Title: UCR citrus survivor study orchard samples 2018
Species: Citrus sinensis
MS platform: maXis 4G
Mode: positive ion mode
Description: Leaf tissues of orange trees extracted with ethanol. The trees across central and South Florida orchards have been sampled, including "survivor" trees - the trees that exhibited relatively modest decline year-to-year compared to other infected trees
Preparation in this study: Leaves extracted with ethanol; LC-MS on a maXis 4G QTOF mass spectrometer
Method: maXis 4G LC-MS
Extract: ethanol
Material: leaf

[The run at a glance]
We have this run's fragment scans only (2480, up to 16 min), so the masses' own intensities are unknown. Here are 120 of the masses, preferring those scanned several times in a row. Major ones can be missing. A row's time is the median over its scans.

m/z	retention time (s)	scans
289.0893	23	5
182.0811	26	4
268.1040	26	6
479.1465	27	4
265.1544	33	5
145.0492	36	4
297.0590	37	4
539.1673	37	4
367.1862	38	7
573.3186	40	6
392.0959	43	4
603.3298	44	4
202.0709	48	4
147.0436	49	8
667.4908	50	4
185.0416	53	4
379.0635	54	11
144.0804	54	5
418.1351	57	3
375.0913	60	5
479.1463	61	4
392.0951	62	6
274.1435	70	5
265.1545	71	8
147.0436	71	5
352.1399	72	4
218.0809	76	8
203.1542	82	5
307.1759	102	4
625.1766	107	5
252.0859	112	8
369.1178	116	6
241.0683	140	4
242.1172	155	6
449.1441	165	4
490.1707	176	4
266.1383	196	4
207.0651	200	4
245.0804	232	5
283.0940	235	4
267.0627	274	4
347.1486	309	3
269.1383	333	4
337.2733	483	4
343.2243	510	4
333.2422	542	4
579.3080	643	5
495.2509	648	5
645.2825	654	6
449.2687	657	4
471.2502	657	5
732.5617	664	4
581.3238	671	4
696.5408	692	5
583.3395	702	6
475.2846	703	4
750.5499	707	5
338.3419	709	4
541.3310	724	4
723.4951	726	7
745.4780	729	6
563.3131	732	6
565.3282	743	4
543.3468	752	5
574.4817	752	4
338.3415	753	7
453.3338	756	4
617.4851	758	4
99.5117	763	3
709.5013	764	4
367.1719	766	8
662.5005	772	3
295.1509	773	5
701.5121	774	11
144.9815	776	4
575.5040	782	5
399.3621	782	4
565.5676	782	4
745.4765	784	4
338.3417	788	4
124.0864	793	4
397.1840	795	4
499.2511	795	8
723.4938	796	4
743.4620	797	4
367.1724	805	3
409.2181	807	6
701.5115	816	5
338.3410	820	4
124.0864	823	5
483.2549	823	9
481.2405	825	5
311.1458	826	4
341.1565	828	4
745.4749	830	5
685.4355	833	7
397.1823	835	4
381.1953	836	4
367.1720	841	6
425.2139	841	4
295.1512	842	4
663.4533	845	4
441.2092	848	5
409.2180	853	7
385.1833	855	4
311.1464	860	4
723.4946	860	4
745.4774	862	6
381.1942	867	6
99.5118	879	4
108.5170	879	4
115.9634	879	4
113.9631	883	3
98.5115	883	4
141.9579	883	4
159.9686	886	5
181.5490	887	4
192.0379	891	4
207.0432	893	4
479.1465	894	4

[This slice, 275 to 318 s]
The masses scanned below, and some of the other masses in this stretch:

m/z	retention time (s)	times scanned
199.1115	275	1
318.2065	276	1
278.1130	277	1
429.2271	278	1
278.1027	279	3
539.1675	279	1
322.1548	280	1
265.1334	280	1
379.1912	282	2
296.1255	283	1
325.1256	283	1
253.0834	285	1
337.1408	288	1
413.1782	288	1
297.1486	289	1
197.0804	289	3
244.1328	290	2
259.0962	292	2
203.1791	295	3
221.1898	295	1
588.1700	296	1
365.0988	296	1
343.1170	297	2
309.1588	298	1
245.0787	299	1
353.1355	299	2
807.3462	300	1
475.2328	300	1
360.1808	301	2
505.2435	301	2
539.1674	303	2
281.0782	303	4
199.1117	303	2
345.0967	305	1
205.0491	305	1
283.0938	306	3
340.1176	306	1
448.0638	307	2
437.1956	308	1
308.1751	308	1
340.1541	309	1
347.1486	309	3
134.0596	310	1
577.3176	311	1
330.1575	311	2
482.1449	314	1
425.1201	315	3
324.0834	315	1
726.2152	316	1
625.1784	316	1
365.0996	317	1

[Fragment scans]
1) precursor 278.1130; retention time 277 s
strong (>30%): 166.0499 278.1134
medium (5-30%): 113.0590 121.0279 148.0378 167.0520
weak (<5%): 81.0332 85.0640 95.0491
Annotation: Ion formula probably C16H17NNaO2+. Another ion of the same compound would help confirm this. Some main peaks are unassigned, so the spectrum may be mixed.

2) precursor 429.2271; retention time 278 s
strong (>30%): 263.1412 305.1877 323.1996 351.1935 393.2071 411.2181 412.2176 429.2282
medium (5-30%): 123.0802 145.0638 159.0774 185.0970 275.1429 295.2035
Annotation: Ion C25H33O6+, likely [M+H]+ of C25H32O6; structure open.

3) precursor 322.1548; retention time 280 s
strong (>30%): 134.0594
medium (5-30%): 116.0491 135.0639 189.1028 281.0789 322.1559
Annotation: Ion C19H20N3O2+, likely [M+H]+ of C19H19N3O2; structure open. Estimated probability 0.95.
Fragment ions: 322.1559 C19H20N3O2+ (precursor); 134.0594 C8H8NO+; 116.0491 C8H6N+
Structure candidates for C19H19N3O2 [M+H]+, most likely first: CNc1ccccc1C(=O)N1CCOC(c2cccc(C#N)c2)C1 (in silico): 0.13; something else: 0.87

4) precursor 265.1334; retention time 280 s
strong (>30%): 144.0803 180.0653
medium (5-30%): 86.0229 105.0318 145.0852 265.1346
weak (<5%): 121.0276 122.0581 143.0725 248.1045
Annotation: Tentatively N-[2-(1H-indol-3-yl)ethyl]benzamide, O=C(NCCc1c[nH]c2ccccc12)c1ccccc1 (C17H16N2O, [M+H]+). Estimated probability 0.68. Likely class: Indoles and derivatives.
Fragment ions: 265.1346 C17H17N2O+ (precursor); 144.0803 C10H10N+
Structure candidates for C17H16N2O [M+H]+, most likely first: N-[2-(1H-indol-3-yl)ethyl]benzamide, O=C(NCCc1c[nH]c2ccccc12)c1ccccc1: 0.68; 2-[2-(1H-indol-3-yl)ethyliminomethyl]phenol, Oc1ccccc1C=NCCc1c[nH]c2ccccc12: 0.05; something else: 0.27

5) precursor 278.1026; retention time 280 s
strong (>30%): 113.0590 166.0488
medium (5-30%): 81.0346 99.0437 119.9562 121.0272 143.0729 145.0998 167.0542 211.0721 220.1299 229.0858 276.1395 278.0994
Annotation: Candidate ion formulas, none certain: C14H16NO5+, score 0.68. Top candidate: [M+H]+ of C14H15NO5. Assuming C14H16NO5+: assigned ions: 166.0488 C8H8NO3+, 145.0998 C11H13+, 121.0272 C7H5O2+, 113.0590 C6H9O2+, 99.0437 C5H7O2+. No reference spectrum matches.

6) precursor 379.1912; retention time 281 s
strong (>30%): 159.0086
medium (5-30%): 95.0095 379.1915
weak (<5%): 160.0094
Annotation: Candidate ion formulas, none certain: C19H32NaO4S+, score 0.12. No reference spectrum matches.

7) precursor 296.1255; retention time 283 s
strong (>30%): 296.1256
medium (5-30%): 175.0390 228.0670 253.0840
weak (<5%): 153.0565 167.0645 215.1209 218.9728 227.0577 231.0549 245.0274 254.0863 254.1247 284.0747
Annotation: Ion formula probably C16H19NNaO3+. Another ion of the same compound would help confirm this.

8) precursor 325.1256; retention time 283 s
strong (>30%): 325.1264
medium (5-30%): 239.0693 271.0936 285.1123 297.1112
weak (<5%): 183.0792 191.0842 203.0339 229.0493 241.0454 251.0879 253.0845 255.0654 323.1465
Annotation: Likely metal adduct ion. Estimated probability 0.62.

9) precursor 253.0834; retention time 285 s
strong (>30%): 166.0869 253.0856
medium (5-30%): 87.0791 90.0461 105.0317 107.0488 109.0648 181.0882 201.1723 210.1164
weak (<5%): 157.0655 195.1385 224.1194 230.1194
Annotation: Fragments with one fitting formula: 109.0648 C7H9O+, 107.0488 C7H7O+. No formula scored well. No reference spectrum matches.

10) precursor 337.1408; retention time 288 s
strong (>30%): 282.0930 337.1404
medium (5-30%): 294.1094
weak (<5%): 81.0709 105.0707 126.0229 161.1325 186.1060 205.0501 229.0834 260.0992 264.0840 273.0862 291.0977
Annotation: Ion formula probably C19H22NaO4+. Another ion of the same compound would help confirm this.

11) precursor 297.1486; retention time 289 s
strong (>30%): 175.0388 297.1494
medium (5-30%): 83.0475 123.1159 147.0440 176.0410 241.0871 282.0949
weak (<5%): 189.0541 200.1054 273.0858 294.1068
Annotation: The ion is C19H21O3+. This scan alone may not settle the call. Estimated probability 0.93.
Fragment ions: 297.1494 C19H21O3+ (precursor); 175.0388 C10H7O3+; 147.0440 C9H7O2+; 123.1159 C9H15+

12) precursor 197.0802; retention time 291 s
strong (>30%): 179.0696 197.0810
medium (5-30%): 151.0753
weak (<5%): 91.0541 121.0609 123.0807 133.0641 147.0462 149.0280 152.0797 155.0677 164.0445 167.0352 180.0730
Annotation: Ion C10H13O4+, likely [M+H]+ of C10H12O4; structure open. This scan alone may not settle the call. Estimated probability 0.84.
Fragment ions: 197.0810 C10H13O4+ (precursor); 179.0696 C10H11O3+ (H2O lost); 151.0753 C9H11O2+ (CH2O2 lost); 133.0641 C9H9O+ (CH2O2 + H2O lost); 123.0807 C8H11O+ (C2H2O3 lost)
Structure candidates for C10H12O4 [M+H]+, most likely first: Xanthoxylin, COc1cc(O)c(C(C)=O)c(OC)c1: 0.23; Ebracteolata cpd B, COc1cc(O)c(C)c(O)c1C(C)=O: 0.09; 2',6'-Dimethoxy-4'-hydroxyacetophenone, COc1cc(O)cc(OC)c1C(C)=O: 0.08; COc1cc(O)c(C(C)=O)c(O)c1C: 0.08; something else: 0.52

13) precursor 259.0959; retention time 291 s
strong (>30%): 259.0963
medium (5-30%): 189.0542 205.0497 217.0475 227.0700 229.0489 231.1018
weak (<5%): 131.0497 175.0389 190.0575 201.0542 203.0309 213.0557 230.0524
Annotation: Ion C15H15O4+, likely [M+H]+ of C15H14O4; structure open. Estimated probability 0.88.
Fragment ions: 259.0963 C15H15O4+ (precursor); 231.1018 C14H15O3+ (CO lost); 229.0489 C13H9O4+ (C2H6 lost); 227.0700 C14H11O3+ (CH4O lost); 205.0497 C11H9O4+ (C4H6 lost); 201.0542 C12H9O3+ (C3H6O lost); 189.0542 C11H9O3+ (C4H6O lost); 175.0389 C10H7O3+ (C5H8O lost); 131.0497 C9H7O+
Structure candidates for C15H14O4 [M+H]+, most likely first: Xanthoxyletin, COc1c2c(cc3oc(=O)ccc13)OC(C)(C)C=C2: 0.24; 5-Methoxyseselin, COc1cc2c(c3oc(=O)ccc13)C=CC(C)(C)O2: 0.07; something else: 0.69

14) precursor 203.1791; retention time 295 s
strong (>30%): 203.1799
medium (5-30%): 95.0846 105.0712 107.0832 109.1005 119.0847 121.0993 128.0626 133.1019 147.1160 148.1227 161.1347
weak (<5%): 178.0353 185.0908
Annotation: The ion is C15H23+. This scan alone may not settle the call.

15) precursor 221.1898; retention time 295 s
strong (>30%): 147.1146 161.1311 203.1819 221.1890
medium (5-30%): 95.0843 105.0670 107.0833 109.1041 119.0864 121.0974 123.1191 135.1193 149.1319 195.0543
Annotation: The ion is C15H25O+.

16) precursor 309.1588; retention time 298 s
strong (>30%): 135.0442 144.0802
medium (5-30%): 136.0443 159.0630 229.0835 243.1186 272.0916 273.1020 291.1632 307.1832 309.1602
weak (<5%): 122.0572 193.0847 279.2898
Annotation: Ion C19H21N2O2+, likely [M+H]+ of C19H20N2O2; structure open. Estimated probability 0.84.
Fragment ions: 309.1602 C19H21N2O2+ (precursor); 144.0802 C10H10N+; 135.0442 C8H7O2+

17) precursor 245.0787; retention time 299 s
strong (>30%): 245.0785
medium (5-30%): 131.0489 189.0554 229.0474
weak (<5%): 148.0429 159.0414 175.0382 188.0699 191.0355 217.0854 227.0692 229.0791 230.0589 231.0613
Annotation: Ion formula probably C12H14NaO4+.

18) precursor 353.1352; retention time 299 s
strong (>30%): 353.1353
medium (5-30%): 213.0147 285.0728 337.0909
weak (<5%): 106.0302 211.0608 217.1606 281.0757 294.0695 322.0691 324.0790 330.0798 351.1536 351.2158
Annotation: Ion formula probably C19H22NaO5+.

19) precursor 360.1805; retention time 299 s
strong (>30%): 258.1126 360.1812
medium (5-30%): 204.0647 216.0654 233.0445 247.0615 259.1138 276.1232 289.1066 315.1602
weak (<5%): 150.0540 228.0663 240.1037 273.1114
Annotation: Ion formula probably C20H26NO5+. Estimated probability 0.74.
Fragment ions: 360.1812 C20H26NO5+ (precursor); 289.1066 C16H17O5+ (C4H9N lost); 276.1232 C15H18NO4+ (C5H8O lost); 273.1114 C16H17O4+ (C4H9NO lost); 258.1126 C15H16NO3+; 233.0445 C12H9O5+; 216.0654 C12H10NO3+; 204.0647 C11H10NO3+

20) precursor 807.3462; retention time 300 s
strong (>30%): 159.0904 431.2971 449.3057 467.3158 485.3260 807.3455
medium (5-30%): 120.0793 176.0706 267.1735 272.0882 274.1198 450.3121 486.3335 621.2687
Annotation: Ion formula probably C42H47N8O9+. This scan alone may not settle the call. Estimated probability 0.80.
Fragment ions: 807.3455 C42H47N8O9+ (precursor); 621.2687 C36H37N4O6+; 267.1735 C19H23O+; 176.0706 C10H10NO2+; 159.0904 C10H11N2+

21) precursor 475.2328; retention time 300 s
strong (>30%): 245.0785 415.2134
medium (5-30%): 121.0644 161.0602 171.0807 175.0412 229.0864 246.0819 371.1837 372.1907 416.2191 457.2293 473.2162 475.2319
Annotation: Ion formula probably C26H35O8+. This scan alone may not settle the call.

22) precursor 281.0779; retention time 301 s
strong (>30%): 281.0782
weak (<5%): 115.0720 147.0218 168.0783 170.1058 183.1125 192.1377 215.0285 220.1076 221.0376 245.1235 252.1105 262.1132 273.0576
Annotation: Ion formula probably C15H14NaO4+. This scan alone may not settle the call.

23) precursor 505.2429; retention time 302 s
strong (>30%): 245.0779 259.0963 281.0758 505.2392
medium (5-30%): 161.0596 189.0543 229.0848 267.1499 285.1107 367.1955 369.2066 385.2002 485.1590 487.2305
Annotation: The ion is C27H37O9+. This scan alone may not settle the call. Estimated probability 0.94.
Fragment ions: 505.2392 C27H37O9+ (precursor); 487.2305 C27H35O8+ (H2O lost); 385.2002 C23H29O5+; 369.2066 C23H29O4+; 367.1955 C16H31O9+; 285.1107 C17H17O4+; 259.0963 C15H15O4+; 229.0848 C14H13O3+; 189.0543 C11H9O3+; 161.0596 C10H9O2+

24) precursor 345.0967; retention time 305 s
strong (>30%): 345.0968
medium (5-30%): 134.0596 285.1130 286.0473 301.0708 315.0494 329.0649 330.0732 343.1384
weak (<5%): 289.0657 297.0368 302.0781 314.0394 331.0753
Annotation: The ion is C18H17O7+. Estimated probability 1.00. Likely class: Flavonoids.
Fragment ions: 345.0968 C18H17O7+ (precursor); 330.0732 C17H14O7+•; 329.0649 C17H13O7+ (CH4 lost); 315.0494 C16H11O7+ (C2H6 lost); 302.0781 C16H14O6+•; 301.0708 C16H13O6+ (C2H4O lost); 297.0368 C16H9O6+; 286.0473 C15H10O6+•
Structure candidates for C18H16O7 [M+H]+, most likely first: Cirsilineol, COc1cc(-c2cc(=O)c3c(O)c(OC)c(OC)cc3o2)ccc1O: 0.11; Eupatorin, COc1ccc(-c2cc(=O)c3c(O)c(OC)c(OC)cc3o2)cc1O: 0.06; something else: 0.83

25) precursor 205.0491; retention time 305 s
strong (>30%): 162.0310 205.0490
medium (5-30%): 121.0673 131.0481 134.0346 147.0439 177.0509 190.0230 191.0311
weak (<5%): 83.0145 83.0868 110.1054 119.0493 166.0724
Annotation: The ion is C11H9O4+. This scan alone may not settle the call.

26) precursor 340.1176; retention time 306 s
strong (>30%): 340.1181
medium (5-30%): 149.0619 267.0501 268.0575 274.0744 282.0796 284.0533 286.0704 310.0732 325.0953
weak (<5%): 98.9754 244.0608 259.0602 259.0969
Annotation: Ion formula probably C19H18NO5+.

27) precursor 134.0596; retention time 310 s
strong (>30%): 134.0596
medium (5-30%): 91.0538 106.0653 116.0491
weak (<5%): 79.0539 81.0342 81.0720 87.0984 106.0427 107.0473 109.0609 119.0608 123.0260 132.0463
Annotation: The ion is C8H8NO+. May be an in-source fragment. Estimated probability 1.00.
Fragment ions: 134.0596 C8H8NO+ (precursor); 116.0491 C8H6N+ (H2O lost); 106.0653 C7H8N+ (CO lost); 91.0538 C7H7+ (HNCO lost); 81.0342 C5H5O+ (C3H3N lost); 79.0539 C6H7+ (C2HNO lost)

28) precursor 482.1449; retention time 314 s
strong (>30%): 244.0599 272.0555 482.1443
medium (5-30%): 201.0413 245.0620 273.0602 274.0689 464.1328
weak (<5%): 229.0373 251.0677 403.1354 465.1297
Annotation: Ion C25H24NO9+, likely [M+H]+ of C25H23NO9; structure open. Estimated probability 0.96. Likely class: Benzodioxanes.
Fragment ions: 482.1443 C25H24NO9+ (precursor); 464.1328 C25H22NO8+ (H2O lost); 274.0689 C14H12NO5+; 272.0555 C14H10NO5+; 244.0599 C13H10NO4+

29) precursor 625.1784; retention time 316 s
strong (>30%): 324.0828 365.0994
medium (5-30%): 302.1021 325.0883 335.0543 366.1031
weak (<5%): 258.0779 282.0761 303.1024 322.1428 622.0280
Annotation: The ion is C32H30N2NaO10+. This scan alone may not settle the call. Estimated probability 0.96.
Fragment ions: 335.0543 C19H11O6+; 324.0828 C16H15NNaO5+; 302.1021 C16H16NO5+

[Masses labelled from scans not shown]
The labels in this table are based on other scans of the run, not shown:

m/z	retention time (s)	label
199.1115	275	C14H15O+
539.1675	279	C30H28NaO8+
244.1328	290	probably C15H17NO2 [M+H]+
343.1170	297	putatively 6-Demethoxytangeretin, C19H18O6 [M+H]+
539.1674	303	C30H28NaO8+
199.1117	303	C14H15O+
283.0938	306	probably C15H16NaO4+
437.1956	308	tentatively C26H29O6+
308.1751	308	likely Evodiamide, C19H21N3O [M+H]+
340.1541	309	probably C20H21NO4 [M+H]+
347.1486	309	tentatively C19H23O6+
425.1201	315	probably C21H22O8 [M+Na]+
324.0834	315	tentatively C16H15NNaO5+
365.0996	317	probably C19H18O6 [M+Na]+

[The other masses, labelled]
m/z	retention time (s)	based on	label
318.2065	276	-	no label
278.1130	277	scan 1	tentatively C16H17NNaO2+ (the spectrum may be mixed)
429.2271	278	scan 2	probably C25H32O6 [M+H]+
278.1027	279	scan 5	no label
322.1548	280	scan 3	probably C19H19N3O2 [M+H]+
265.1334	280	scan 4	tentatively N-[2-(1H-indol-3-yl)ethyl]benzamide, C17H16N2O [M+H]+
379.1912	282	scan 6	no label
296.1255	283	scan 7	tentatively C16H19NNaO3+
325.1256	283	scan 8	probably a metal adduct ion
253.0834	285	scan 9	no label
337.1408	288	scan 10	tentatively C19H22NaO4+
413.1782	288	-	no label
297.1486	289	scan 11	probably C19H21O3+
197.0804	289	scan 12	probably C10H12O4 [M+H]+
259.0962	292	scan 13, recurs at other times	probably C15H14O4 [M+H]+ (perhaps background, or a peak's tail)
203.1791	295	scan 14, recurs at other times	probably C15H23+ (perhaps background, or a peak's tail)
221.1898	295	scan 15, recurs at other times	probably C15H25O+ (perhaps background, or a peak's tail)
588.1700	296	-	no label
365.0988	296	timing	probably [M+Na]+ of the molecule that gives 343.1170 (putatively 6-Demethoxytangeretin)
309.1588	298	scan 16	probably C19H20N2O2 [M+H]+
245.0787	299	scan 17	tentatively C12H14NaO4+
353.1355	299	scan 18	tentatively C19H22NaO5+
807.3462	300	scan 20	tentatively C42H47N8O9+
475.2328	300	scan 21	tentatively C26H35O8+
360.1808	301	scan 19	tentatively C20H26NO5+
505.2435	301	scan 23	probably C27H37O9+
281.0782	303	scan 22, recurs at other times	tentatively C15H14NaO4+ (perhaps background, or a peak's tail)
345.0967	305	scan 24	C18H17O7+
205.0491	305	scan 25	probably C11H9O4+
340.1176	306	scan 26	tentatively C19H18NO5+
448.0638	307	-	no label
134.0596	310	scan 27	C8H8NO+
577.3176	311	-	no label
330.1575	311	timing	probably [M+Na]+ of the molecule that gives 308.1751 (likely Evodiamide)
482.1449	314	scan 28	probably C25H23NO9 [M+H]+
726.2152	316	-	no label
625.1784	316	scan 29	probably C32H30N2NaO10+

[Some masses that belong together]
- At 297 s, 2 masses probably come from one molecule, putatively 6-Demethoxytangeretin (C19H18O6): 343.1170 [M+H]+ and 365.0988 [M+Na]+.
- At 308 s, 2 masses probably come from one molecule, likely Evodiamide (C19H21N3O): 308.1751 [M+H]+ and 330.1575 [M+Na]+.